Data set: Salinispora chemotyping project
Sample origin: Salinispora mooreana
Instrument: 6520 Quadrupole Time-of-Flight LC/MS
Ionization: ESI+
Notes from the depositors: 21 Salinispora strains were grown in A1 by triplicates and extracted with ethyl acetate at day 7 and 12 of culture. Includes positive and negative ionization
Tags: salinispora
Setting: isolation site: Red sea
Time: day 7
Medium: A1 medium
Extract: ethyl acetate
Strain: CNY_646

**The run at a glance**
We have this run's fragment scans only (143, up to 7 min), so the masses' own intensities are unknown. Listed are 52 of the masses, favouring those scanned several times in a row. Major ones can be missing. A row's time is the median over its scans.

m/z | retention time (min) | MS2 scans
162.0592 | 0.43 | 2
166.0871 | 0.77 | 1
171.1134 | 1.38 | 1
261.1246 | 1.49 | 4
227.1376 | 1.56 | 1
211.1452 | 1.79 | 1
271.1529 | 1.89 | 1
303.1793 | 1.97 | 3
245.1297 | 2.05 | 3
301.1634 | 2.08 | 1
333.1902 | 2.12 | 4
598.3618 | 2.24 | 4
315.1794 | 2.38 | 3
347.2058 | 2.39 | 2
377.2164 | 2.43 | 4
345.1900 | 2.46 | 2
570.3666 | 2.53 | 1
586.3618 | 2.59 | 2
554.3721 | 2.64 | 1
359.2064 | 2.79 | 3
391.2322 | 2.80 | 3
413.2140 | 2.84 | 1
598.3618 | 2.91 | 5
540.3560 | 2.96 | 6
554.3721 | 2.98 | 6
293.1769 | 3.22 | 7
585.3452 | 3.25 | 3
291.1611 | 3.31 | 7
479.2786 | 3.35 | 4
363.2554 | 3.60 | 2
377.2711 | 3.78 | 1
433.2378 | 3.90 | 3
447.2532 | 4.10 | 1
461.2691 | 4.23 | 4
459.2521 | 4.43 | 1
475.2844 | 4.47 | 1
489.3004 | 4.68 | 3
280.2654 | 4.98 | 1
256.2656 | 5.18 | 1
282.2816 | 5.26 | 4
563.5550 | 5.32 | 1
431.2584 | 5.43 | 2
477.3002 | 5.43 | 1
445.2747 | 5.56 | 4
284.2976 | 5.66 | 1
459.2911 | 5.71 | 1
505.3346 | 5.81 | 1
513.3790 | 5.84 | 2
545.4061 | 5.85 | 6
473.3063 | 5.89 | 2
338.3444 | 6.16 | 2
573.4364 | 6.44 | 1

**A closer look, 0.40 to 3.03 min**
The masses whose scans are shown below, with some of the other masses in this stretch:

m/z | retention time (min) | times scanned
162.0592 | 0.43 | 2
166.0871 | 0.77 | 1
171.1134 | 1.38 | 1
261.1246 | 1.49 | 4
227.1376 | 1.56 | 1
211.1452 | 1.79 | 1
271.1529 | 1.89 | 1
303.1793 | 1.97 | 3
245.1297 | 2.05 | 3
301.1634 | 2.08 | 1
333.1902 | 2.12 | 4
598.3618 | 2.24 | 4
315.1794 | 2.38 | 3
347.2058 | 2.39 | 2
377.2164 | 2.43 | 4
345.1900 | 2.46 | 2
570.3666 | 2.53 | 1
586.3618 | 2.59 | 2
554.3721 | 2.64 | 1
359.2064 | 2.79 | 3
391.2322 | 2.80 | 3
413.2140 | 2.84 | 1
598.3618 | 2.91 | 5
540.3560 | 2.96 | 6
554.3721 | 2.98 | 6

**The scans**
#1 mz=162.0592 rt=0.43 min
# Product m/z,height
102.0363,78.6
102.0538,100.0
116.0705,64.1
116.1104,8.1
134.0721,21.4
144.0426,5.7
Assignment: Likely formula C6H11NO2S ([M+H]+, ion C6H12NO2S+). Confidence 0.70. Likely class: Carboxylic acids and derivatives.
Peak formulas, by exact mass:
116.0705 C5H10NO2+ loss of CH2S
102.0538 C4H8NO2+ loss of C2H4S
102.0363 C4H8NS+ loss of C2H4O2

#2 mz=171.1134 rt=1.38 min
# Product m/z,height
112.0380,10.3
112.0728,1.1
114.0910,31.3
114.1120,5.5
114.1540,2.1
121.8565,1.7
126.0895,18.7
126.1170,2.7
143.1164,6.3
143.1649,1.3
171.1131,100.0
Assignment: Likely formula C8H14N2O2 ([M+H]+, ion C8H15N2O2+). This scan alone may not settle the call. Confidence 0.85.
Ranked candidates:
2-methyl-5-propan-2-yl-2,5-dihydropyrazine-3,6-diol, CC1N=C(O)C(C(C)C)N=C1O as [M+H]+ (0.34)
Levetiracetam, CCC(C(N)=O)N1CCCC1=O as [M+H]+ (0.22)
2,8-diamino-8-oxooctanoic acid, NC(=O)CCCCCC(N)C(=O)O as [M+H-H2O]+ (0.04)
something else (0.40)
Peak formulas, by exact mass:
171.1131 precursor
143.1164 C7H15N2O+ loss of CO
114.0910 C6H12NO+ loss of C2H3NO
112.0380 C5H6NO2+ loss of C3H9N

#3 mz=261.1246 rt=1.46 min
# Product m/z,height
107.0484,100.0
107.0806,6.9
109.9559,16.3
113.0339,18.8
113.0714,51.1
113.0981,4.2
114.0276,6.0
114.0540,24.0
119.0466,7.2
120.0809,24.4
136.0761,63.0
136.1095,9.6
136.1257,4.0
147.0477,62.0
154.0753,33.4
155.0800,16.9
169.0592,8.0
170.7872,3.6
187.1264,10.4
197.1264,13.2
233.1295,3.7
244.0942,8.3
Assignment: [M+H]+ of C14H16N2O3; a weak lead is cyclo(tyrosyl-prolyl), O=C1NC(Cc2ccc(O)cc2)C(=O)N2CCCC12 or something close to it. Confidence 0.58. Likely class: Carboxylic acids and derivatives.
Peak formulas, by exact mass:
169.0592 C7H9N2O3+ loss of C7H8
136.0761 C8H10NO+
120.0809 C8H10N+
114.0540 C5H8NO2+
113.0714 C5H9N2O+
113.0339 C4H5N2O2+
107.0806 C3H11N2O2+
107.0484 C7H7O+

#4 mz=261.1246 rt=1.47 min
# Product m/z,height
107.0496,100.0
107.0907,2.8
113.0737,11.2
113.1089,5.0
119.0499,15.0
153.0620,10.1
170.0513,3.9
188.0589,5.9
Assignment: [M+H]+ of C14H16N2O3; a weak lead is cyclo(tyrosyl-prolyl), O=C1NC(Cc2ccc(O)cc2)C(=O)N2CCCC12 or something close to it. This scan alone may not settle the call. Confidence 0.57.
Peak formulas, by exact mass:
119.0499 C8H7O+
107.0496 C7H7O+

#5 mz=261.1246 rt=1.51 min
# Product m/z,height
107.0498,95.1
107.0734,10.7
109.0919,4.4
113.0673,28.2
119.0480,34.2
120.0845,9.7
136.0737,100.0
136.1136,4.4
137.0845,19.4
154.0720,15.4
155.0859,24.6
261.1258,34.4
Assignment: Ion formula C14H17N2O3+; adduct and structure open. Confidence 0.98. Likely class: Carboxylic acids and derivatives. This scan alone may not settle the call.
Peak formulas, by exact mass:
261.1258 precursor
155.0859 C12H11+
119.0480 C8H7O+
107.0734 C7H9N+•
107.0498 C7H7O+

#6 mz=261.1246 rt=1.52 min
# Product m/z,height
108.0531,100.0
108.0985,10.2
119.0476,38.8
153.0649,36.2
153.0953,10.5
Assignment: Likely formula C14H16N2O3 ([M+H]+, ion C14H17N2O3+). Confidence 0.87.
Ranked candidates for C14H16N2O3 [M+H]+:
cyclo(tyrosyl-prolyl), O=C1NC(Cc2ccc(O)cc2)C(=O)N2CCCC12 (0.36)
something else (0.64)
Peak formulas, by exact mass:
153.0649 C7H9N2O2+

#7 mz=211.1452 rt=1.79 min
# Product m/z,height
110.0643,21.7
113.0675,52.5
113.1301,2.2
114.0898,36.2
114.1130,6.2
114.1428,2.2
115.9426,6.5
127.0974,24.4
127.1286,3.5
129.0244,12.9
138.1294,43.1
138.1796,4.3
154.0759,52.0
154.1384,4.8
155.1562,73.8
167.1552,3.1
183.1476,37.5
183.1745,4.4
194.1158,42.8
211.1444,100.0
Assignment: Ion formula C11H19N2O2+; adduct and structure open. Some main peaks are unassigned, so the spectrum may be mixed.

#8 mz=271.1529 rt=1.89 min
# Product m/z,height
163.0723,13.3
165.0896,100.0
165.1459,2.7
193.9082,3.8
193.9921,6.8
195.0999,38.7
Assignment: Tentative formulas, best first: C14H23O5+, score 0.10.

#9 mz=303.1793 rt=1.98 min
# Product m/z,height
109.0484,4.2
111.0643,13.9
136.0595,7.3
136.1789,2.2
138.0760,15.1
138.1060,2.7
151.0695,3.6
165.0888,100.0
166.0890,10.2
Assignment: Best ion formula, uncertain: C11H23N6O4+. Confidence 0.66.
Peak formulas, by exact mass:
165.0888 C6H9N6+
136.0595 C4H10NO4+
109.0484 C3H9O4+

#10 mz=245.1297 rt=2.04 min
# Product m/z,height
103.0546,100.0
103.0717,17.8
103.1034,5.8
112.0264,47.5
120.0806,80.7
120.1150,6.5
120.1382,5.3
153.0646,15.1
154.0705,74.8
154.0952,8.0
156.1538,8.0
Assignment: Likely cyclo(L-Phe-D-Pro), O=C1NC(Cc2ccccc2)C(=O)N2CCCC12 or a close isomer (C14H16N2O2, [M+H]+). Confidence 0.85. Likely class: Carboxylic acids and derivatives.
Peak formulas, by exact mass:
153.0646 C7H9N2O2+ loss of C7H8
120.0806 C8H10N+
112.0264 C4H4N2O2+•
103.0546 C8H7+

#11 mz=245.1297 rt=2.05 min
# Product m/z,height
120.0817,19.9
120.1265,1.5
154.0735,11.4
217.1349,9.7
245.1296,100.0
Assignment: [M+H]+ of C14H16N2O2; a weak lead is cyclo(L-Phe-D-Pro), O=C1NC(Cc2ccccc2)C(=O)N2CCCC12 or something close to it. Confidence 0.66. Likely class: Carboxylic acids and derivatives.
Peak formulas, by exact mass:
245.1296 precursor
154.0735 C7H10N2O2+•
120.0817 C8H10N+

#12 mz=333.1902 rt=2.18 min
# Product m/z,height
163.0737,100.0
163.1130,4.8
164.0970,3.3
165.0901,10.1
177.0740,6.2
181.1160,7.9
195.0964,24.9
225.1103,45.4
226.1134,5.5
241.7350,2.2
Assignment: Likely formula C12H24N6O5 ([M+H]+, ion C12H25N6O5+). This scan alone may not settle the call. Confidence 0.87.
Ranked candidates for C12H24N6O5 [M+H]+:
COCN(COC)c1nc(NCO)nc(N(COC)COC)n1 (0.38)
COCNc1nc(N(CO)COC)nc(N(COC)COC)n1 (0.24)
something else (0.38)
Peak formulas, by exact mass:
225.1103 C10H15N3O3+•
195.0964 C6H15N2O5+
163.0737 C8H9N3O+•

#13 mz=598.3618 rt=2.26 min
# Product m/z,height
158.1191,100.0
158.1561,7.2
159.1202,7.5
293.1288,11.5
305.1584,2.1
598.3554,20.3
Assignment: Best ion formula, uncertain: C31H52NO10+.

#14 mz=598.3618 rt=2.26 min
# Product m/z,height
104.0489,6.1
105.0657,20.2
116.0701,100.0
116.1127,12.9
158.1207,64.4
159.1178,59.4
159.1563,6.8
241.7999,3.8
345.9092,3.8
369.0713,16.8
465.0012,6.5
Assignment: Best ion formula, uncertain: C31H52NO10+.

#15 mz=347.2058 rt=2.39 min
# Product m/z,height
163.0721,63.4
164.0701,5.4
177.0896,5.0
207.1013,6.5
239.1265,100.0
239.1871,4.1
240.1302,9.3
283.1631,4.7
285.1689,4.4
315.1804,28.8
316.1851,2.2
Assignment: Tentatively COCNc1nc(N(COC)COC)nc(N(COC)COC)n1 (C13H26N6O5, [M+H]+). Confidence 0.67. Likely class: Triazines.
Ranked candidates for C13H26N6O5 [M+H]+:
COCNc1nc(N(COC)COC)nc(N(COC)COC)n1 (0.67)
something else (0.33)
Peak formulas, by exact mass:
239.1871 C12H23N4O+
239.1265 C11H17N3O3+•
164.0701 C9H10NO2+

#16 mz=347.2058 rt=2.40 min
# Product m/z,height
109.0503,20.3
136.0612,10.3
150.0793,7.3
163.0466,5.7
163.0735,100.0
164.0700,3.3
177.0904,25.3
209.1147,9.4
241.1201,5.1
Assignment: Tentatively COCNc1nc(N(COC)COC)nc(N(COC)COC)n1 (C13H26N6O5, [M+H]+). This scan alone may not settle the call. Confidence 0.64.
Ranked candidates for C13H26N6O5 [M+H]+:
COCNc1nc(N(COC)COC)nc(N(COC)COC)n1 (0.64)
something else (0.36)

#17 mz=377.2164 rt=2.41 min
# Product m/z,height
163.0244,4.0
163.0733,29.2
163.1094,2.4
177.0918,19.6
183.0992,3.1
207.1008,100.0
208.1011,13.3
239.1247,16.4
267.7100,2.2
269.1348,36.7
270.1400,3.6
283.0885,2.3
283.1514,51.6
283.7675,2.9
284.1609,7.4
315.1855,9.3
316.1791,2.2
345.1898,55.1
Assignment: Likely COCN(CO)c1nc(N(COC)COC)nc(N(COC)COC)n1 (C14H28N6O6, [M+H]+). Confidence 0.76. Likely class: Organonitrogen compounds.
Ranked candidates for C14H28N6O6 [M+H]+:
COCN(CO)c1nc(N(COC)COC)nc(N(COC)COC)n1 (0.76)
COCN(COC)c1nc(N(COC)COC)nc(N(COC)OC)n1 (0.05)
something else (0.19)
Peak formulas, by exact mass:
345.1898 C13H25N6O5+ loss of CH4O
284.1609 C13H22N3O4+ loss of CH7N3O2
283.1514 C11H19N6O3+
269.1348 C12H19N3O4+•
239.1247 C8H19N2O6+
163.0733 C6H7N6+

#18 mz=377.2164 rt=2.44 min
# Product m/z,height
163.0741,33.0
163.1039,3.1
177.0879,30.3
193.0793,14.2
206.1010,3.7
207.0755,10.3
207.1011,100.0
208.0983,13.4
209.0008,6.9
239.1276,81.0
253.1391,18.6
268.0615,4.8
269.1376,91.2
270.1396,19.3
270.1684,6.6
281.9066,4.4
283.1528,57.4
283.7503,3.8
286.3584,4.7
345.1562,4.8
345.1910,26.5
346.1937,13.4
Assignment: Likely COCN(CO)c1nc(N(COC)COC)nc(N(COC)COC)n1 (C14H28N6O6, [M+H]+). Confidence 0.76. Likely class: Organonitrogen compounds.
Ranked candidates for C14H28N6O6 [M+H]+:
COCN(CO)c1nc(N(COC)COC)nc(N(COC)COC)n1 (0.76)
COCN(COC)c1nc(N(COC)COC)nc(N(COC)OC)n1 (0.05)
something else (0.19)
Peak formulas, by exact mass:
346.1937 C13H26N6O5+•
269.1376 C12H19N3O4+•
253.1391 C9H21N2O6+
207.0755 C10H11N2O3+

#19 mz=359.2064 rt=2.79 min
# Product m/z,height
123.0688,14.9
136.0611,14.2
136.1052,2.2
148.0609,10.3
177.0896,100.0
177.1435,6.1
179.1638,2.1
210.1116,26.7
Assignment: Ion formula C14H27N6O5+; adduct and structure open. Confidence 0.95. Likely class: Organonitrogen compounds. This scan alone may not settle the call.
Peak formulas, by exact mass:
210.1116 C11H16NO3+
123.0688 C7H9NO+•

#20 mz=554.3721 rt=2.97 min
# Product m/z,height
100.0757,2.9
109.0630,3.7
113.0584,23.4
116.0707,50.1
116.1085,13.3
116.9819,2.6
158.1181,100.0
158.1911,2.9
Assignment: Ion formula C30H52NO8+; adduct and structure open. Confidence 0.96. Likely class: Organooxygen compounds. This scan alone may not settle the call.
Peak formulas, by exact mass:
158.1181 C8H16NO2+
116.0707 C5H10NO2+
113.0584 C6H9O2+

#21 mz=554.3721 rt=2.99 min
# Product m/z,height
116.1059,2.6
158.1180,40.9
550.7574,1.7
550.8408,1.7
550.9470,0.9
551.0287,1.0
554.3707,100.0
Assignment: Likely formula C30H51NO8 ([M+H]+, ion C30H52NO8+). Confidence 0.91. Likely class: Organooxygen compounds. This scan alone may not settle the call.
Ranked candidates for C30H51NO8 [M+H]+:
CCC1OC(=O)CC(O)C(C)C(OC2OC(C)CC(N(C)C)C2O)C(C)CC(C)C(=O)C=CC2(C)OC2C1C (0.19)
Izenamicin B2, CCC1OC(=O)CC(O)C(C)C(OC2OC(C)CC(N(C)C)C2O)C(C)CC(C)C(=O)C=CC(C)=CC1CO (0.16)
CCC1OC(=O)C(C)C(O)C(C)C(OC2OC(C)CC(N(C)C)C2O)C(C)(OC)CC(C)=C2OC1(C)C=C2C (0.06)
CCC1OC(=O)C(C)=CC(C)C(OC2OC(C)CC(N(C)C)C2O)C(C)(OC)CC(C)C(=O)C(C)=CC1(C)O (0.04)
something else (0.55)
Peak formulas, by exact mass:
554.3707 precursor
158.1180 C8H16NO2+
116.1059 C6H14NO+

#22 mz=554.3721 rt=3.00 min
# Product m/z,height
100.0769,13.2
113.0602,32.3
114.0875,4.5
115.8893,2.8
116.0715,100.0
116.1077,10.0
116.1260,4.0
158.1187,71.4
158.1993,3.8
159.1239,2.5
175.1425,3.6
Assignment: Ion formula C30H52NO8+; adduct and structure open. Confidence 0.96. Likely class: Organooxygen compounds. This scan alone may not settle the call.
Peak formulas, by exact mass:
116.1077 C6H14NO+
116.0715 C5H10NO2+
113.0602 C6H9O2+

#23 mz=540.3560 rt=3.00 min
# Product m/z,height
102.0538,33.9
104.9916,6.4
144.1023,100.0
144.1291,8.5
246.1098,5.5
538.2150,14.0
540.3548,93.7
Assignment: By mass alone: 144.1023 C7H14NO2+, 102.0538 C4H8NO2+. Tentative formulas, best first: C29H50NO8+, score 0.15.

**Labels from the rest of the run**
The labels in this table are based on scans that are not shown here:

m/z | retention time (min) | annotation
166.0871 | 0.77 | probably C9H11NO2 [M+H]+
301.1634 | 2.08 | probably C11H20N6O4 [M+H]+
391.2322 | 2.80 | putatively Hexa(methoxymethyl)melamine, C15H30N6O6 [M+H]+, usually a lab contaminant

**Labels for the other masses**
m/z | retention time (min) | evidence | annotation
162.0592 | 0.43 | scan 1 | probably C6H11NO2S [M+H]+
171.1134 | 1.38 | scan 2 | probably C8H14N2O2 [M+H]+
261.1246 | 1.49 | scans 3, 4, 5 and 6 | tentatively cyclo(tyrosyl-prolyl) or an isomer, C14H16N2O3 [M+H]+
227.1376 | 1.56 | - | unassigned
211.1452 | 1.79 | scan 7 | probably C11H19N2O2+ (the spectrum may be mixed)
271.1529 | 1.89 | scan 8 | unassigned
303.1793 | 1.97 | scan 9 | tentatively C11H23N6O4+
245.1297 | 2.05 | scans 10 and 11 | likely cyclo(L-Phe-D-Pro) or an isomer, C14H16N2O2 [M+H]+
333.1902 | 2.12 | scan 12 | probably C12H24N6O5 [M+H]+
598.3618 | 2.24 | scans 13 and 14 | tentatively C31H52NO10+
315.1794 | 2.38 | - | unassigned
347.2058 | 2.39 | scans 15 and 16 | tentatively COCNc1nc(N(COC)COC)nc(N(COC)COC)n1, C13H26N6O5 [M+H]+, usually a lab contaminant
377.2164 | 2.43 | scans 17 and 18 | likely COCN(CO)c1nc(N(COC)COC)nc(N(COC)COC)n1, C14H28N6O6 [M+H]+, usually a lab contaminant
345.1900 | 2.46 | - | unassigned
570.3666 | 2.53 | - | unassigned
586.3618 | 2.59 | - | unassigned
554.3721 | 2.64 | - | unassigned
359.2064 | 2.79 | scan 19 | probably C14H27N6O5+
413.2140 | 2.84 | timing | probably [M+Na]+ of the molecule that gives 391.2322 (putatively Hexa(methoxymethyl)melamine), usually a lab contaminant
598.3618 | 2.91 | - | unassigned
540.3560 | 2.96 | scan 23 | unassigned
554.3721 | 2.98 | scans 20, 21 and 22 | probably C30H51NO8 [M+H]+

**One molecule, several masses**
- At 2.80 min, 2 masses probably come from one molecule, putatively Hexa(methoxymethyl)melamine (C15H30N6O6), usually a lab contaminant: 391.2322 [M+H]+ and 413.2140 [M+Na]+.